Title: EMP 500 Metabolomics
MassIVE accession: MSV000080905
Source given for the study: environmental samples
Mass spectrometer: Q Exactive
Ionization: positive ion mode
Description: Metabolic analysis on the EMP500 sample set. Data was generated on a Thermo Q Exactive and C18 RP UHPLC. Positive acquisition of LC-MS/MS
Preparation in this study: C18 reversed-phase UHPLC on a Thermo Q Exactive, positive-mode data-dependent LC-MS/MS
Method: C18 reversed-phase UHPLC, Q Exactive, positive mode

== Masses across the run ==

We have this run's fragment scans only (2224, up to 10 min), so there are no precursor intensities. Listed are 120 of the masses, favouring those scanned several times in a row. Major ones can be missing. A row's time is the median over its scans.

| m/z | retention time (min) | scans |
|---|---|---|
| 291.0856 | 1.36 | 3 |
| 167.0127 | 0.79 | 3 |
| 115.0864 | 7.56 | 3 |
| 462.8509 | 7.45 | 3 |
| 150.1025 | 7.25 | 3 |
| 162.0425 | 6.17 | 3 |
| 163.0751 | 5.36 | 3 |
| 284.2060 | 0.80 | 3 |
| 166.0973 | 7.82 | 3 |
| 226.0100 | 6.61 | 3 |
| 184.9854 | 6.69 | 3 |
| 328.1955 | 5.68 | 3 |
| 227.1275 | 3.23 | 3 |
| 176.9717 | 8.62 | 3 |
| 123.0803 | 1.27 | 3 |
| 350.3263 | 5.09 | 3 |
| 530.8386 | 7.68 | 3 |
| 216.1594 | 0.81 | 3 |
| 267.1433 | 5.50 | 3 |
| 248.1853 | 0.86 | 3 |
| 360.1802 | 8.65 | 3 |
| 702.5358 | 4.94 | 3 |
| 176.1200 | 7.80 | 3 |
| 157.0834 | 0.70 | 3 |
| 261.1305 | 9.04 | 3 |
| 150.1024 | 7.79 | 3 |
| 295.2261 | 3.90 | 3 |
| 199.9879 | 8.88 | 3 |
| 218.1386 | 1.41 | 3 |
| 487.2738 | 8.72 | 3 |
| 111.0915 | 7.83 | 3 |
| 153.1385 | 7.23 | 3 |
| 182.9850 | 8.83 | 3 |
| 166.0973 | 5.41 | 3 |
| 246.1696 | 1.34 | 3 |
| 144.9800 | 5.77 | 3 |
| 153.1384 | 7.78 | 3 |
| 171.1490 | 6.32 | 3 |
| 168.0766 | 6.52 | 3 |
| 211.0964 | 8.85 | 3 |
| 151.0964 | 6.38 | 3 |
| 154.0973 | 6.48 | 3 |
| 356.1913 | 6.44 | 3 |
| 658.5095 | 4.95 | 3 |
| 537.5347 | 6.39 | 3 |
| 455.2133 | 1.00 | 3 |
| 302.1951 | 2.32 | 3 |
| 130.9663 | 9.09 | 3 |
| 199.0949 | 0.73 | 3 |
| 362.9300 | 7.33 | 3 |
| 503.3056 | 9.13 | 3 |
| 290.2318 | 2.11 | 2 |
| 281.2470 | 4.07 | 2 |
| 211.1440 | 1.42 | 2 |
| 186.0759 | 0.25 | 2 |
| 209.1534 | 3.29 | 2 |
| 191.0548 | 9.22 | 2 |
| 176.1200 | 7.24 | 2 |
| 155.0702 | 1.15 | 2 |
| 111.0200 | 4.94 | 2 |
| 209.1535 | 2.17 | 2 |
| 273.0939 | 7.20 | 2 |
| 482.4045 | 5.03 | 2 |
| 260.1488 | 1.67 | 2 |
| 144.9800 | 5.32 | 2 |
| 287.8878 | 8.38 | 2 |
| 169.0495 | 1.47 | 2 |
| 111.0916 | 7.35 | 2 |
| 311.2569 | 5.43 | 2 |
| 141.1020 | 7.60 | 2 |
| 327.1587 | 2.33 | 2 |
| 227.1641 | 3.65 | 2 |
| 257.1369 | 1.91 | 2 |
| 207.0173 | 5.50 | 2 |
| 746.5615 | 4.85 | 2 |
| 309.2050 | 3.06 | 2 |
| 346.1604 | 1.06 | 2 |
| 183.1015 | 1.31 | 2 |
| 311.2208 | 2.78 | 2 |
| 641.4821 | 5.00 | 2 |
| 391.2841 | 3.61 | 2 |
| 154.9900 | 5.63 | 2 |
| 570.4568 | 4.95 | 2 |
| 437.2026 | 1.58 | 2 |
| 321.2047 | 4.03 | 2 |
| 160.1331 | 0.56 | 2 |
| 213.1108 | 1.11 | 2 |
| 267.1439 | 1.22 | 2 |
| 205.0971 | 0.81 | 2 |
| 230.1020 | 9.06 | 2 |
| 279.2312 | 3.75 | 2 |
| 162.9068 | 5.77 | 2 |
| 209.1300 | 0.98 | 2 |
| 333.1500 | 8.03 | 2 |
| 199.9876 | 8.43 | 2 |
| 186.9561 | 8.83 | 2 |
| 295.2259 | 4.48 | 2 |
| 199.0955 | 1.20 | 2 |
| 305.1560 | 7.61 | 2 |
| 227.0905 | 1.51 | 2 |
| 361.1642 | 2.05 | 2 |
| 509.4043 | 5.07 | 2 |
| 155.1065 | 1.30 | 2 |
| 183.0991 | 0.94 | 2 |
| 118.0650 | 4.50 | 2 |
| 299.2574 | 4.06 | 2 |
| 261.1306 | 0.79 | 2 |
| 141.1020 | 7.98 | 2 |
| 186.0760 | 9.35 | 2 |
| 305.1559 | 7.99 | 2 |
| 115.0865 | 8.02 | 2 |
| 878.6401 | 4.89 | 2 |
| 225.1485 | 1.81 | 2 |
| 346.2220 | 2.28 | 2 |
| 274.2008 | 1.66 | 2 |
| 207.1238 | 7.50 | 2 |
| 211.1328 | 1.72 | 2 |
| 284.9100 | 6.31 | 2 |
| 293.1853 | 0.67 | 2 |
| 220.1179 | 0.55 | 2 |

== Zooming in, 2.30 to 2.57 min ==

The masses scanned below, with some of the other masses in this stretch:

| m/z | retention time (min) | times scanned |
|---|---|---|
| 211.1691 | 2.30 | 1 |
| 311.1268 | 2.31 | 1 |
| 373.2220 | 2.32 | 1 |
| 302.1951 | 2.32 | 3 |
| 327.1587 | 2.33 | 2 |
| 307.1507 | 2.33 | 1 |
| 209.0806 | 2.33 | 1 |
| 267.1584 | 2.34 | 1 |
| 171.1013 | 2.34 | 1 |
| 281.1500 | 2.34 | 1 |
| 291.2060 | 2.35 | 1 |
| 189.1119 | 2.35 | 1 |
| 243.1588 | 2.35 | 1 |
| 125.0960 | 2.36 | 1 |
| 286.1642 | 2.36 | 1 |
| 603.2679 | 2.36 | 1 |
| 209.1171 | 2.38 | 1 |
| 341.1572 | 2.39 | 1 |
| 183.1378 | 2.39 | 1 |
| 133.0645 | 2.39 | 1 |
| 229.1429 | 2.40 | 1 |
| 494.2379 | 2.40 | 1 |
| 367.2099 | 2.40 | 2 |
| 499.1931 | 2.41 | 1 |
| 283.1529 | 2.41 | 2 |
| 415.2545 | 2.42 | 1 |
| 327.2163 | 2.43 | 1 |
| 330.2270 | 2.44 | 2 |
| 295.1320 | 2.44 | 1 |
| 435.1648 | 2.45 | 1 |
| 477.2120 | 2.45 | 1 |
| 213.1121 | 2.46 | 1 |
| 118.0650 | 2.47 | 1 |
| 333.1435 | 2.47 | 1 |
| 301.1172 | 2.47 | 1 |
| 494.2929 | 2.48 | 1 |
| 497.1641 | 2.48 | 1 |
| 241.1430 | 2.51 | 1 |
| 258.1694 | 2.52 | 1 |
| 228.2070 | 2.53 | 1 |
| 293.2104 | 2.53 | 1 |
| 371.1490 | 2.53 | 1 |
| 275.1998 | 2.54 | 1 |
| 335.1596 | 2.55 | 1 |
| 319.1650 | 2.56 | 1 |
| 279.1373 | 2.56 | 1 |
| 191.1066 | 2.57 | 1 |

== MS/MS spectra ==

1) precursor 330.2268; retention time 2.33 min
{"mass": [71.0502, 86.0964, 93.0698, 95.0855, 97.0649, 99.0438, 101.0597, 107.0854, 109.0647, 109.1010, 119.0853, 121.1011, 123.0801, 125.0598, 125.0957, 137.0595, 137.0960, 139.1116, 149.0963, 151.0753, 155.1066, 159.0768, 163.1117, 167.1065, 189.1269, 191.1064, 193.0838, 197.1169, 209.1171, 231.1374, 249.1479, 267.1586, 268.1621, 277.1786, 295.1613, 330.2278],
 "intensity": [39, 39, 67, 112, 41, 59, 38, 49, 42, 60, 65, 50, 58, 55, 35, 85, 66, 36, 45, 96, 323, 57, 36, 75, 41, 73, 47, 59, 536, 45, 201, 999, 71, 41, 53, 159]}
Ion C17H32NO5+, likely [M+NH4]+ of C17H28O5; structure open. (p = 0.84).
Annotated peaks: 93.0698: C7H9+; 95.0855: C7H11+; 97.0649: C6H9O+; 99.0438: C5H7O2+; 107.0854: C8H11+; 109.0647: C7H9O+; 109.1010: C8H13+; 119.0853: C9H11+; 121.1011: C9H13+; 123.0801: C8H11O+; 125.0598: C7H9O2+; 137.0595: C8H9O2+; 137.0960: C9H13O+ loss of C8H19NO4; 149.0963: C10H13O+; 151.0753: C9H11O2+; 155.1066: C9H15O2+ loss of C8H17NO3; 167.1065: C10H15O2+ loss of C7H17NO3; 197.1169: C11H17O3+ loss of C6H15NO2; 231.1374: C15H19O2+; 249.1479: C15H21O3+; 267.1586: C15H23O4+; 277.1786: C17H25O3+ loss of 2 H2O + NH3; 330.2278: C17H32NO5+ precursor
Structure candidates for C17H28O5 [M+NH4]+, most likely first: Arteether, CCOC1OC2OC3(C)CCC4C(C)CCC(C1C)C24OO3 15%; other 85%

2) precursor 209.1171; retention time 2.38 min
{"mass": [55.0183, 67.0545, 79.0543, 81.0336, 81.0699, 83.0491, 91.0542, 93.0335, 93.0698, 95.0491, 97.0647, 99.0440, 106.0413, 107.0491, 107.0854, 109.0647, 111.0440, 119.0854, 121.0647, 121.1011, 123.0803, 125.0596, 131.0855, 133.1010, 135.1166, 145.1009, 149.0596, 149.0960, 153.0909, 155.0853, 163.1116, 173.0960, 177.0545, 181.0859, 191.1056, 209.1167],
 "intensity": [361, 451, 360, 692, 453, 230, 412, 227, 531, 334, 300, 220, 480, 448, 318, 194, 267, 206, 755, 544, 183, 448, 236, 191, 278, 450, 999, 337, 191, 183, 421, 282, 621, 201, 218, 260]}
Composition C12H17O3+; not identified further. (p = 0.99).
Annotated peaks: 55.0183: C3H3O+ loss of C9H14O2; 67.0545: C5H7+ loss of C7H10O3; 79.0543: C6H7+ loss of C6H10O3; 81.0336: C5H5O+ loss of C7H12O2; 81.0699: C6H9+ loss of C6H8O3; 83.0491: C5H7O+ loss of C7H10O2; 91.0542: C7H7+ loss of C5H10O3; 93.0335: C6H5O+ loss of C6H12O2; 93.0698: C7H9+ loss of C5H8O3; 95.0491: C6H7O+ loss of C6H10O2; 97.0647: C6H9O+ loss of C6H8O2; 99.0440: C5H7O2+ loss of C7H10O; 106.0413: C7H6O+•; 107.0491: C7H7O+ loss of C5H10O2; 107.0854: C8H11+ loss of C4H6O3; 109.0647: C7H9O+ loss of C5H8O2; 111.0440: C6H7O2+ loss of C6H10O; 119.0854: C9H11+ loss of C3H6O3; 121.0647: C8H9O+ loss of C4H8O2; 121.1011: C9H13+ loss of C3H4O3; 123.0803: C8H11O+ loss of C4H6O2; 125.0596: C7H9O2+ loss of C5H8O; 131.0855: C10H11+ loss of C2H6O3; 133.1010: C10H13+ loss of C2H4O3; 135.1166: C10H15+ loss of C2H2O3; 145.1009: C11H13+ loss of CH2O2 + H2O; 149.0596: C9H9O2+ loss of C3H8O; 149.0960: C10H13O+ loss of C2H4O2; 153.0909: C9H13O2+ loss of C3H4O; 155.0853: C12H11+ loss of 3 H2O; 163.1116: C11H15O+ loss of CH2O2; 173.0960: C12H13O+ loss of 2 H2O; 181.0859: C10H13O3+ loss of C2H4; 191.1056: C12H15O2+ loss of H2O; 209.1167: C12H17O3+ precursor

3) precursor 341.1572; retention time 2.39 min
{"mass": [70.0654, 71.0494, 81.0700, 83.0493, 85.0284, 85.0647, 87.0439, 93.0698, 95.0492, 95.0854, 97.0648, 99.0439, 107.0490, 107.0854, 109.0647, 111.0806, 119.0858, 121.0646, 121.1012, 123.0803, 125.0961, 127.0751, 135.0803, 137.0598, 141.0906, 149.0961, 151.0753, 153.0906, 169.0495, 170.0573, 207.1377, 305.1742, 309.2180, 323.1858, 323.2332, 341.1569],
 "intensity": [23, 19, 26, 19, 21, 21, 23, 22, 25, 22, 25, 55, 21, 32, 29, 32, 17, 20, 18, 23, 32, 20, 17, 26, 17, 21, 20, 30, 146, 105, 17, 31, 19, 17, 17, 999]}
By mass alone: 149.0961 C10H13O+, 135.0803 C9H11O+, 127.0751 C7H11O2+, 125.0961 C8H13O+, 123.0803 C8H11O+, 121.1012 C9H13+, 121.0646 C8H9O+, 119.0858 C9H11+, 111.0806 C7H11O+, 109.0647 C7H9O+, 107.0854 C8H11+, 107.0490 C7H7O+, 99.0439 C5H7O2+, 97.0648 C6H9O+, 95.0854 C7H11+, 95.0492 C6H7O+, 93.0698 C7H9+, 87.0439 C4H7O2+, 85.0647 C5H9O+, 85.0284 C4H5O2+, 83.0493 C5H7O+, 81.0700 C6H9+, 71.0494 C4H7O+, 70.0654 C4H8N+.

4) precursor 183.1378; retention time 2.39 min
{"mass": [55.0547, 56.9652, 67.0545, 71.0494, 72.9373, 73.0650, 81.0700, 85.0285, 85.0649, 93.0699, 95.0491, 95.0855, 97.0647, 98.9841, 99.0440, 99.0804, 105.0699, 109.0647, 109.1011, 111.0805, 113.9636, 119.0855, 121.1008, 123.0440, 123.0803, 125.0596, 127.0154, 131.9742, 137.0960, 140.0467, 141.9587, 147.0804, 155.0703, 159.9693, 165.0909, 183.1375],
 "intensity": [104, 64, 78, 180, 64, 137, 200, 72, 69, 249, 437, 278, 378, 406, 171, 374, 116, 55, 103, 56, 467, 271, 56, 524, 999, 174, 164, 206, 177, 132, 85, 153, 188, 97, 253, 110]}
Ion C11H19O2+, likely [M+H]+ of C11H18O2; structure open. (p = 0.75).
Annotated peaks: 55.0547: C4H7+ loss of C7H12O2; 67.0545: C5H7+ loss of C6H12O2; 71.0494: C4H7O+ loss of C7H12O; 73.0650: C4H9O+ loss of C7H10O; 81.0700: C6H9+ loss of C5H10O2; 85.0285: C4H5O2+ loss of C7H14; 85.0649: C5H9O+ loss of C6H10O; 93.0699: C7H9+ loss of C4H10O2; 95.0491: C6H7O+ loss of C5H12O; 95.0855: C7H11+ loss of C4H8O2; 97.0647: C6H9O+ loss of C5H10O; 99.0440: C5H7O2+ loss of C6H12; 99.0804: C6H11O+ loss of C5H8O; 105.0699: C8H9+; 109.0647: C7H9O+ loss of C4H10O; 109.1011: C8H13+ loss of C3H6O2; 111.0805: C7H11O+ loss of C4H8O; 119.0855: C9H11+; 121.1008: C9H13+ loss of C2H6O2; 123.0803: C8H11O+ loss of C3H8O; 125.0596: C7H9O2+ loss of C4H10; 137.0960: C9H13O+ loss of C2H6O; 183.1375: C11H19O2+ precursor

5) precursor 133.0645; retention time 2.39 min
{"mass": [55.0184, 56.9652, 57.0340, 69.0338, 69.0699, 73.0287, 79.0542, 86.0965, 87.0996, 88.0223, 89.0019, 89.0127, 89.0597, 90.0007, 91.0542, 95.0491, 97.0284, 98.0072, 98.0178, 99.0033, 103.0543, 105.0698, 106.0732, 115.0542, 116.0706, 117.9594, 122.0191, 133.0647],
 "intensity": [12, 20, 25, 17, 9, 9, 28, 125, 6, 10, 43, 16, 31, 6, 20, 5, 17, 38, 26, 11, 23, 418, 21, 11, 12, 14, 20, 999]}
Losses from the precursor: CO to 105.0698. By mass alone: 105.0698 C8H9+, 103.0543 C8H7+, 86.0965 C5H12N+, 79.0542 C6H7+, 57.0340 C3H5O+.

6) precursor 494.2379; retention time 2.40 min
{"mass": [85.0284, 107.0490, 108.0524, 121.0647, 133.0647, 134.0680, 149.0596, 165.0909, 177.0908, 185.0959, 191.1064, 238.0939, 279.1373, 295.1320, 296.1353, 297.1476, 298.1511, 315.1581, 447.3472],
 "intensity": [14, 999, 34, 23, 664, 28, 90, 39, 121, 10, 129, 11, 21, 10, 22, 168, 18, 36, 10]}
Putatively 1,7-bis(4-hydroxyphenyl)-5-[(2R,3R,4S,5S,6R)-3,4,5-trihydroxy-6-(hydroxymethyl)oxan-2-yl]oxyheptan-3-one (C25H32O9, [M+NH4]+): Oc1ccc(CCC(=O)CC(CCc2ccc(O)cc2)OC2OC(CO)C(O)C(O)C2O)cc1 Regioisomers cannot be ruled out by MS2. Belongs to Diarylheptanoids.
Annotated peaks: 85.0284: C4H5O2+; 107.0490: C7H7O+; 121.0647: C8H9O+; 133.0647: C9H9O+; 149.0596: C9H9O2+; 165.0909: C10H13O2+; 177.0908: C11H13O2+; 191.1064: C12H15O2+; 297.1476: C19H21O3+ loss of C6H15NO6; 315.1581: C19H23O4+ loss of C6H13NO5

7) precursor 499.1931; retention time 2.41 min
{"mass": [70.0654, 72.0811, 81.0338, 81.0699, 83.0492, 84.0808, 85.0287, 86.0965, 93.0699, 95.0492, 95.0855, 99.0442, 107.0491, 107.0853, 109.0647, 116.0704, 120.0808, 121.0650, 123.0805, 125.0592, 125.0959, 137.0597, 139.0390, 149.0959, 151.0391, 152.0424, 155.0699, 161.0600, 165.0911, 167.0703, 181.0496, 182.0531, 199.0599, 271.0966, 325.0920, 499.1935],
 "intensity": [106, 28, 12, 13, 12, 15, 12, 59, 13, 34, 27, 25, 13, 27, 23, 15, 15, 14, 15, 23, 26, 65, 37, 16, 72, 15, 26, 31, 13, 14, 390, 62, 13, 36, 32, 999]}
Elutes with scan 6, and together they fit one molecule, C25H32O9, as [M+NH4]+ there and [M+Na]+ here. Without that clue: Formula candidates: C22H31N2O11+, score 0.13. By mass alone: 139.0390 C7H7O3+, 125.0959 C8H13O+, 109.0647 C7H9O+, 107.0853 C8H11+, 99.0442 C5H7O2+, 95.0855 C7H11+, 95.0492 C6H7O+, 86.0965 C5H12N+, 72.0811 C4H10N+, 70.0654 C4H8N+.

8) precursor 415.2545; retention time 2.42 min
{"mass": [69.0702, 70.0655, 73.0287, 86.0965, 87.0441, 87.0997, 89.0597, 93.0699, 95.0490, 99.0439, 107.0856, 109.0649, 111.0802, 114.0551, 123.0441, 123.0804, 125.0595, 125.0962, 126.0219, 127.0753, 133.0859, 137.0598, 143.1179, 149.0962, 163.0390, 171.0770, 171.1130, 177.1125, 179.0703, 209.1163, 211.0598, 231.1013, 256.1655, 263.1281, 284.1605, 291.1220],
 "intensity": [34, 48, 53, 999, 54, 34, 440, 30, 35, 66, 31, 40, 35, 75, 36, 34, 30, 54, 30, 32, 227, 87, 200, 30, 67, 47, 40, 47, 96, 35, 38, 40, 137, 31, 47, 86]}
Best ion formula, uncertain: C19H35N4O6+. (p = 0.57).
Annotated peaks: 70.0655: C4H8N+; 73.0287: C3H5O2+; 86.0965: C5H12N+; 87.0441: C4H7O2+; 89.0597: C4H9O2+; 99.0439: C5H7O2+; 114.0551: C5H8NO2+; 125.0962: C8H13O+; 133.0859: C6H13O3+; 137.0598: C8H9O2+; 143.1179: C7H15N2O+; 163.0390: C9H7O3+; 171.0770: C7H11N2O3+; 171.1130: C8H15N2O2+; 179.0703: C10H11O3+; 256.1655: C12H22N3O3+ loss of C7H13NO3; 284.1605: C13H22N3O4+ loss of C6H13NO2

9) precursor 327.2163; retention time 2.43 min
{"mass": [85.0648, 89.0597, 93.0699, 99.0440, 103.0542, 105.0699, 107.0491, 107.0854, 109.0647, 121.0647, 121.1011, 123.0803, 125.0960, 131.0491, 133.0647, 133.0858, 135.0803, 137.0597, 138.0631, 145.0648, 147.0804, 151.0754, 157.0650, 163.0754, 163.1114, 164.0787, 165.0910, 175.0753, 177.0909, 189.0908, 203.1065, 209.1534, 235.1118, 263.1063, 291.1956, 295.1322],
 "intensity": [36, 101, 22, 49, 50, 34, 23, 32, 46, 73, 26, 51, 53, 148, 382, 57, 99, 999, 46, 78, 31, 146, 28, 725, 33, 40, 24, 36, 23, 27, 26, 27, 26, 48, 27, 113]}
Ion C18H31O5+, likely [M+H]+ of C18H30O5; structure open. (p = 0.93).
Annotated peaks: 99.0440: C5H7O2+; 103.0542: C8H7+; 109.0647: C7H9O+; 121.0647: C8H9O+; 123.0803: C8H11O+; 125.0960: C8H13O+; 131.0491: C9H7O+; 133.0647: C9H9O+; 135.0803: C9H11O+ loss of C9H20O4; 137.0597: C8H9O2+ loss of C10H22O3; 145.0648: C10H9O+; 151.0754: C9H11O2+ loss of C9H20O3; 163.0754: C10H11O2+
Structure candidates for C18H30O5 [M+H]+, most likely first: 11-(4-hydroxy-3-methoxyphenyl)undecane-1,7,9-triol, COc1cc(CCC(O)CC(O)CCCCCCO)ccc1O 9%; CCCCCCC(O)C(O)C(O)CCc1ccc(O)c(OC)c1 (in silico) 4%; other 87%

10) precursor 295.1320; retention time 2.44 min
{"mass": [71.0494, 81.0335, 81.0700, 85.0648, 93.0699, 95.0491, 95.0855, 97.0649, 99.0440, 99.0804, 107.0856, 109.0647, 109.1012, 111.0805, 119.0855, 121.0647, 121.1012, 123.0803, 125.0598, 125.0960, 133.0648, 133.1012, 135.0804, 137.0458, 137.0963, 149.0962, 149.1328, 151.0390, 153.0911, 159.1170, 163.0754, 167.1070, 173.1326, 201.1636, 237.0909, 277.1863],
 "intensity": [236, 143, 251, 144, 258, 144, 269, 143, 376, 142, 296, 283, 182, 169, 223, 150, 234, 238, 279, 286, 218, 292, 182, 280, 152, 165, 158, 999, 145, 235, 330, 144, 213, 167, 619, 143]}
Ion C19H19O3+, likely [M+H]+ of C19H18O3; structure open. This scan alone may not settle the call. (p = 0.82).
Annotated peaks: 71.0494: C4H7O+; 81.0335: C5H5O+; 81.0700: C6H9+; 85.0648: C5H9O+; 93.0699: C7H9+; 95.0491: C6H7O+; 95.0855: C7H11+; 97.0649: C6H9O+ loss of C13H10O2; 99.0440: C5H7O2+ loss of C14H12O; 99.0804: C6H11O+ loss of C13H8O2; 107.0856: C8H11+ loss of C11H8O3; 109.0647: C7H9O+ loss of C12H10O2; 109.1012: C8H13+ loss of C11H6O3; 111.0805: C7H11O+ loss of C12H8O2; 119.0855: C9H11+ loss of C10H8O3; 121.0647: C8H9O+ loss of C11H10O2; 121.1012: C9H13+ loss of C10H6O3; 123.0803: C8H11O+ loss of C11H8O2; 125.0598: C7H9O2+ loss of C12H10O; 125.0960: C8H13O+ loss of C11H6O2; 133.0648: C9H9O+ loss of C10H10O2; 133.1012: C10H13+ loss of C9H6O3; 135.0804: C9H11O+ loss of C10H8O2; 137.0963: C9H13O+ loss of C10H6O2; 149.0962: C10H13O+ loss of C9H6O2; 151.0390: C8H7O3+ loss of C11H12; 153.0911: C9H13O2+ loss of C10H6O; 159.1170: C12H15+ loss of C7H4O3; 163.0754: C10H11O2+ loss of C9H8O; 237.0909: C16H13O2+ loss of C3H6O

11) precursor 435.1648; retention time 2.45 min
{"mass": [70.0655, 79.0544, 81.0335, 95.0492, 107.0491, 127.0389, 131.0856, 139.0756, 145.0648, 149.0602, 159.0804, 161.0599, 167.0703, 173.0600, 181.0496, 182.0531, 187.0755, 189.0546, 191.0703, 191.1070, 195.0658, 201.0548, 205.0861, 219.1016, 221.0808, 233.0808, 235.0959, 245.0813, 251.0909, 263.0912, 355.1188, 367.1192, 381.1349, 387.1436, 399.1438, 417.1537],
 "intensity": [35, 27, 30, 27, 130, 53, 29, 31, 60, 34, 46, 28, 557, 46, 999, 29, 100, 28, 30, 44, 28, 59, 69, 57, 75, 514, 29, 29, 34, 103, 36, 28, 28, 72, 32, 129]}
Ion C22H27O9+, likely [M+H]+ of C22H26O9; structure open. (p = 0.97). Likely class: Furanoid lignans.
Annotated peaks: 107.0491: C7H7O+; 127.0389: C6H7O3+; 145.0648: C10H9O+; 159.0804: C11H11O+; 167.0703: C9H11O3+; 173.0600: C11H9O2+; 181.0496: C9H9O4+; 187.0755: C12H11O2+; 191.1070: C12H15O2+; 201.0548: C12H9O3+; 205.0861: C12H13O3+; 219.1016: C13H15O3+; 221.0808: C12H13O4+; 233.0808: C13H13O4+; 263.0912: C14H15O5+ loss of C8H12O4; 387.1436: C21H23O7+ loss of CH4O2; 417.1537: C22H25O8+ loss of H2O
Structure candidates for C22H26O9 [M+H]+, most likely first: Ciwujiatone, COc1cc(C(=O)C2COC(c3cc(OC)c(O)c(OC)c3)C2CO)cc(OC)c1O 45%; COc1cc(C2OCC3C2COC3(O)c2cc(OC)c(O)c(OC)c2)cc(OC)c1O (in silico) 3%; other 52%

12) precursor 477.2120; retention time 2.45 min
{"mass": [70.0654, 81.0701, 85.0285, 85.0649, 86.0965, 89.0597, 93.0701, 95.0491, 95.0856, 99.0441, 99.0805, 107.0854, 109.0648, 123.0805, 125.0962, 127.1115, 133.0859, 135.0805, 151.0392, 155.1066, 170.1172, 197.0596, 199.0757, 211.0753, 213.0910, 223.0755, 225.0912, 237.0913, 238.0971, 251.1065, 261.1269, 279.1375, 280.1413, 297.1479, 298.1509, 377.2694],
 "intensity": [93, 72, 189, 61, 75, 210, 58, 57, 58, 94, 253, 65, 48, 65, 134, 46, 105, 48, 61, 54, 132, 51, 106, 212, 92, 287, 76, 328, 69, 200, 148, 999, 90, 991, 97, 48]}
Ion C25H33O9+, likely [M+H]+ of C25H32O9; structure open. (p = 0.96).
Annotated peaks: 81.0701: C6H9+; 85.0285: C4H5O2+; 85.0649: C5H9O+; 89.0597: C4H9O2+; 93.0701: C7H9+; 95.0491: C6H7O+; 95.0856: C7H11+; 99.0441: C5H7O2+; 99.0805: C6H11O+; 107.0854: C8H11+; 109.0648: C7H9O+; 123.0805: C8H11O+; 125.0962: C8H13O+; 127.1115: C8H15O+; 133.0859: C6H13O3+; 135.0805: C9H11O+; 151.0392: C8H7O3+; 155.1066: C9H15O2+; 197.0596: C13H9O2+; 199.0757: C13H11O2+; 211.0753: C14H11O2+; 213.0910: C14H13O2+; 223.0755: C15H11O2+; 225.0912: C15H13O2+; 237.0913: C16H13O2+; 251.1065: C17H15O2+; 261.1269: C19H17O+; 279.1375: C19H19O2+ loss of C6H14O7; 297.1479: C19H21O3+ loss of C6H12O6

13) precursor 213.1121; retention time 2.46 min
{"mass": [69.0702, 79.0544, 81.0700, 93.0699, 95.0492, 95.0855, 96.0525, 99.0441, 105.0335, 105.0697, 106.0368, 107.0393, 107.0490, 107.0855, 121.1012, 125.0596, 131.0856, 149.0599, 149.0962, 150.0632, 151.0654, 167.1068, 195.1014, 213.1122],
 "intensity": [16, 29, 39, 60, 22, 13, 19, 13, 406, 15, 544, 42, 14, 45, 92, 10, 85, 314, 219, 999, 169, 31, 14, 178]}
Composition C11H17O4+; not identified further. This scan alone may not settle the call. Some main peaks are unassigned, so the spectrum may be mixed.

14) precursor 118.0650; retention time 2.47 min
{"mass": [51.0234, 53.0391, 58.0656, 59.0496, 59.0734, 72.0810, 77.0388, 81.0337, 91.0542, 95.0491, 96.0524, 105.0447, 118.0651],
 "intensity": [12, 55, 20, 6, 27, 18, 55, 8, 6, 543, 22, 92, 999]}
Best ion formula, uncertain: C8H8N+.

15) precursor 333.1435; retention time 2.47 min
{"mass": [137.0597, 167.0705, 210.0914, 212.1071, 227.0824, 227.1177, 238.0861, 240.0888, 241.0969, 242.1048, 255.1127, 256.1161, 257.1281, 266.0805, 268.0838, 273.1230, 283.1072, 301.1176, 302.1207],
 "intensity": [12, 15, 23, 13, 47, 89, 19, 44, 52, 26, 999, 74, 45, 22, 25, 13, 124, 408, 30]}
Ion C17H21N2O5+, likely [M+H]+ of C17H20N2O5; structure open. (p = 0.99).
Annotated peaks: 227.0824: C13H11N2O2+ loss of C4H10O3; 227.1177: C14H15N2O+ loss of C3H6O4; 241.0969: C14H13N2O2+ loss of C3H8O3; 255.1127: C15H15N2O2+ loss of C2H6O3; 257.1281: C15H17N2O2+ loss of C2H4O3; 283.1072: C16H15N2O3+; 301.1176: C16H17N2O4+ loss of CH4O

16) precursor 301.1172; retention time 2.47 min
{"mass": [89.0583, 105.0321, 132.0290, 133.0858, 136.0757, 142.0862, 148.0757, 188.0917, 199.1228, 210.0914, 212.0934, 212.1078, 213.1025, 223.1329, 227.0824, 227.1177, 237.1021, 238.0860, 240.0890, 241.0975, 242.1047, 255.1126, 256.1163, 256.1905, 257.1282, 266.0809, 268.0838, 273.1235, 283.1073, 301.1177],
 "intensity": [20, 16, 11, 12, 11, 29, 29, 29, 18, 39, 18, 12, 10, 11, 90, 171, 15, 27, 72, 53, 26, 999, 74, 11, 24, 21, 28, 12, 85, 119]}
Ion C16H17N2O4+, likely [M+H]+ of C16H16N2O4; structure open. (p = 0.83).
Annotated peaks: 227.1177: C14H15N2O+ loss of C2H2O3; 241.0975: C14H13N2O2+ loss of C2H4O2; 255.1126: C15H15N2O2+ loss of CH2O2; 283.1073: C16H15N2O3+ loss of H2O; 301.1177: C16H17N2O4+ precursor
Structure candidates for C16H16N2O4 [M+H]+, most likely first: C=CC1=C(C)C(=CC2=C(C)C(=CCC(=O)O)C(=O)N2)NC1=O (in silico) 5%; C=CC1=C(C)C(=O)NC1=CC1=C(C)C(=CCC(=O)O)C(=O)N1 (in silico) 5%; other 90%

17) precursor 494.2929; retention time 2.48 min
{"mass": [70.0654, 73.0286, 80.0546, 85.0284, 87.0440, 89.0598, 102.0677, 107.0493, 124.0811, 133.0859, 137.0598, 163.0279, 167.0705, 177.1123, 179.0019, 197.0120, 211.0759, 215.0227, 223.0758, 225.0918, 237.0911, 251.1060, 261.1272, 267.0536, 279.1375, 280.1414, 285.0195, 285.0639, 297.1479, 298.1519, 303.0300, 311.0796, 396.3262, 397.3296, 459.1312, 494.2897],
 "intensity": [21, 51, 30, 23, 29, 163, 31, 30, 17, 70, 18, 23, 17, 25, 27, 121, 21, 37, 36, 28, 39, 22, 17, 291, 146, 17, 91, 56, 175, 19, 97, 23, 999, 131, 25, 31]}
Best ion formula, uncertain: C27H44NO5S+. (p = 0.59).
Annotated peaks: 73.0286: C3H5O2+; 396.3262: C27H42NO+ loss of H2O4S; 494.2897: C27H44NO5S+ precursor

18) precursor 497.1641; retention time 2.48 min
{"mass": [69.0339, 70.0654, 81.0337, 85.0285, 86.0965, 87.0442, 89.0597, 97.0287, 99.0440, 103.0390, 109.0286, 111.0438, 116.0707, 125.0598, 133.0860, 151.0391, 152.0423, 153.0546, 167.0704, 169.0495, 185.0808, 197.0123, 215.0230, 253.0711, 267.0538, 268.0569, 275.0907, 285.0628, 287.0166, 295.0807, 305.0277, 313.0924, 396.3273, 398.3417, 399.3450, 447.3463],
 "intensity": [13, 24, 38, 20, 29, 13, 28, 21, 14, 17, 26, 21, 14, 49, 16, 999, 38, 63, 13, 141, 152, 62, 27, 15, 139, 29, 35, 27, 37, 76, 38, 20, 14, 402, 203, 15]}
Ion C23H29O12+, likely [M+H]+ of C23H28O12; structure open. (p = 0.93). Likely class: Tannins.
Annotated peaks: 125.0598: C7H9O2+; 151.0391: C8H7O3+; 153.0546: C8H9O3+; 169.0495: C8H9O4+; 185.0808: C9H13O4+; 295.0807: C14H15O7+
Structure candidates for C23H28O12 [M+H]+, most likely first: COc1cc(C(=O)OCC2OC(Oc3cc(OC)c(OC)c(OC)c3)C(O)C(O)C2O)ccc1O 52%; other 48%

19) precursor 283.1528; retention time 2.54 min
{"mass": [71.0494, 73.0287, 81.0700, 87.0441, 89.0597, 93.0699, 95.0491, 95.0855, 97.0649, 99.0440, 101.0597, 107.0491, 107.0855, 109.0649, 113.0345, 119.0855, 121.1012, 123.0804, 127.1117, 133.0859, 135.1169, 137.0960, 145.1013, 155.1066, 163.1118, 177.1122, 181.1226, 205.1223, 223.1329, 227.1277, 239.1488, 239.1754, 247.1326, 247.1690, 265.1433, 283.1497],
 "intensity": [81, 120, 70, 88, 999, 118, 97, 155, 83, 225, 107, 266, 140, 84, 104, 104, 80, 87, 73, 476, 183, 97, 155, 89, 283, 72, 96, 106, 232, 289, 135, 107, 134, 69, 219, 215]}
Best ion formula, uncertain: C15H23O5+. (p = 0.86).
Annotated peaks: 71.0494: C4H7O+; 73.0287: C3H5O2+; 81.0700: C6H9+; 87.0441: C4H7O2+ loss of C11H16O3; 89.0597: C4H9O2+ loss of C11H14O3; 93.0699: C7H9+ loss of C8H14O5; 95.0491: C6H7O+ loss of C9H16O4; 95.0855: C7H11+ loss of C8H12O5; 97.0649: C6H9O+ loss of C9H14O4; 99.0440: C5H7O2+ loss of C10H16O3; 101.0597: C5H9O2+ loss of C10H14O3; 107.0491: C7H7O+ loss of C8H16O4; 107.0855: C8H11+ loss of C7H12O5; 109.0649: C7H9O+ loss of C8H14O4; 119.0855: C9H11+ loss of C6H12O5; 121.1012: C9H13+ loss of C6H10O5; 123.0804: C8H11O+ loss of C7H12O4; 127.1117: C8H15O+ loss of C7H8O4; 133.0859: C6H13O3+ loss of C9H10O2; 135.1169: C10H15+ loss of C5H8O5; 137.0960: C9H13O+ loss of C6H10O4; 145.1013: C11H13+ loss of C4H10O5; 155.1066: C9H15O2+ loss of C6H8O3; 163.1118: C11H15O+ loss of C4H8O4; 177.1122: C8H17O4+ loss of C7H6O; 181.1226: C11H17O2+ loss of C4H6O3; 205.1223: C13H17O2+ loss of C2H6O3; 223.1329: C13H19O3+ loss of C2H4O2; 227.1277: C12H19O4+ loss of C3H4O; 247.1326: C15H19O3+ loss of 2 H2O; 265.1433: C15H21O4+ loss of H2O
Structure candidates for C15H22O5 [M+H]+, most likely first: artemisinin, CC1CCC2C(C)C(=O)OC3OC4(C)CCC1C32OO4 26%; Carabrolactone A, CC1C(=O)OC2CC3(C)OC3CC(O)C3(C)OC3CC21 7%; other 67%

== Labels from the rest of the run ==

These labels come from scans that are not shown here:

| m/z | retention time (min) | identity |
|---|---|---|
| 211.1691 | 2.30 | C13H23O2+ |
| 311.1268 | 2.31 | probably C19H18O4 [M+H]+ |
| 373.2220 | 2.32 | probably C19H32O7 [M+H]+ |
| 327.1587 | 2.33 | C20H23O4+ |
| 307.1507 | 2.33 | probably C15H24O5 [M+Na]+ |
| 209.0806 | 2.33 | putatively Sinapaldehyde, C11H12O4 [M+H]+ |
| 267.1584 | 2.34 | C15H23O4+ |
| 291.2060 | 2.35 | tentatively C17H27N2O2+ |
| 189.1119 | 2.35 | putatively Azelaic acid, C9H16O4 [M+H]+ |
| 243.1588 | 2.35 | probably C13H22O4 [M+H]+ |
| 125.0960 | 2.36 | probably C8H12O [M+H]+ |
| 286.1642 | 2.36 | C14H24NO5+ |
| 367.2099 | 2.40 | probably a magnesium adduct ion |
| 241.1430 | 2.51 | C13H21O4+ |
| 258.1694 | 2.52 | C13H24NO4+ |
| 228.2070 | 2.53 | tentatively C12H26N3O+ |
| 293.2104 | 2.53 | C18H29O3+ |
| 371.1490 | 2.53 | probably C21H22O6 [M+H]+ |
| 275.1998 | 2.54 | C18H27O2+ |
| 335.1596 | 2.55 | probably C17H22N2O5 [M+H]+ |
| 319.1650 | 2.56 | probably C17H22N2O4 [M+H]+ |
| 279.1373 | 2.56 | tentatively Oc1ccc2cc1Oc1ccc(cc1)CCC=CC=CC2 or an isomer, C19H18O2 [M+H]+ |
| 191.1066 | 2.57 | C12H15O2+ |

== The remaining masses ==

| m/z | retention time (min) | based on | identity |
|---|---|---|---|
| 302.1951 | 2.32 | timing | probably [M+NH4]+ of the molecule that gives 307.1507 (C15H24O5) |
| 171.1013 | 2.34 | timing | probably [M+H-H2O]+ of the molecule that gives 189.1119 (putatively Azelaic acid) |
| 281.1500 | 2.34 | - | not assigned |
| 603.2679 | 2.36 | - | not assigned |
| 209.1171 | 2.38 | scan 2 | C12H17O3+ |
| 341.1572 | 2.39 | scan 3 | not assigned |
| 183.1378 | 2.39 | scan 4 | probably C11H18O2 [M+H]+ |
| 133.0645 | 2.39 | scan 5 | not assigned |
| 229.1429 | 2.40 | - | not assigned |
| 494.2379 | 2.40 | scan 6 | putatively 1,7-bis(4-hydroxyphenyl)-5-[(2R,3R,4S,5S,6R)-3,4,5-trihydroxy-6-(hydroxymethyl)oxan-2-yl]oxyheptan-3-one or an isomer, C25H32O9 [M+NH4]+ |
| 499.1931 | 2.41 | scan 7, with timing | probably [M+Na]+ of the molecule that gives 494.2379 (C25H32O9) |
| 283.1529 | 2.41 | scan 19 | tentatively C15H23O5+ |
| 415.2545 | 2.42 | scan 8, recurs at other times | tentatively C19H35N4O6+ (perhaps background, or a peak's tail) |
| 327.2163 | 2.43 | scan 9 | probably C18H30O5 [M+H]+ |
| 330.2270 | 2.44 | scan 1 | probably C17H28O5 [M+NH4]+ |
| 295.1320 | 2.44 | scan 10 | probably C19H18O3 [M+H]+ |
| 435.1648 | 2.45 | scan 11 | probably C22H26O9 [M+H]+ |
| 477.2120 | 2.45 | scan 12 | probably C25H32O9 [M+H]+ |
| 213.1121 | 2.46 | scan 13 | probably C11H17O4+ (the spectrum may be mixed) |
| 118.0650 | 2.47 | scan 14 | tentatively C8H8N+ |
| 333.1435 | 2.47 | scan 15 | probably C17H20N2O5 [M+H]+ |
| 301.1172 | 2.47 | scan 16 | probably C16H16N2O4 [M+H]+ |
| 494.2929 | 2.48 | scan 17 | tentatively C27H44NO5S+ |
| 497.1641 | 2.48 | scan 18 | probably C23H28O12 [M+H]+ |

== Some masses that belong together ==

- At 2.33 min, 2 masses probably come from one molecule, C15H24O5: 307.1507 [M+Na]+ and 302.1951 [M+NH4]+.
- At 2.35 min, 2 masses probably come from one molecule, putatively Azelaic acid (C9H16O4): 189.1119 [M+H]+ and 171.1013 [M+H-H2O]+.
- At 2.40 min, 2 masses probably come from one molecule, putatively 1,7-bis(4-hydroxyphenyl)-5-[(2R,3R,4S,5S,6R)-3,4,5-trihydroxy-6-(hydroxymethyl)oxan-2-yl]oxyheptan-3-one or an isomer (C25H32O9): 494.2379 [M+NH4]+ and 499.1931 [M+Na]+.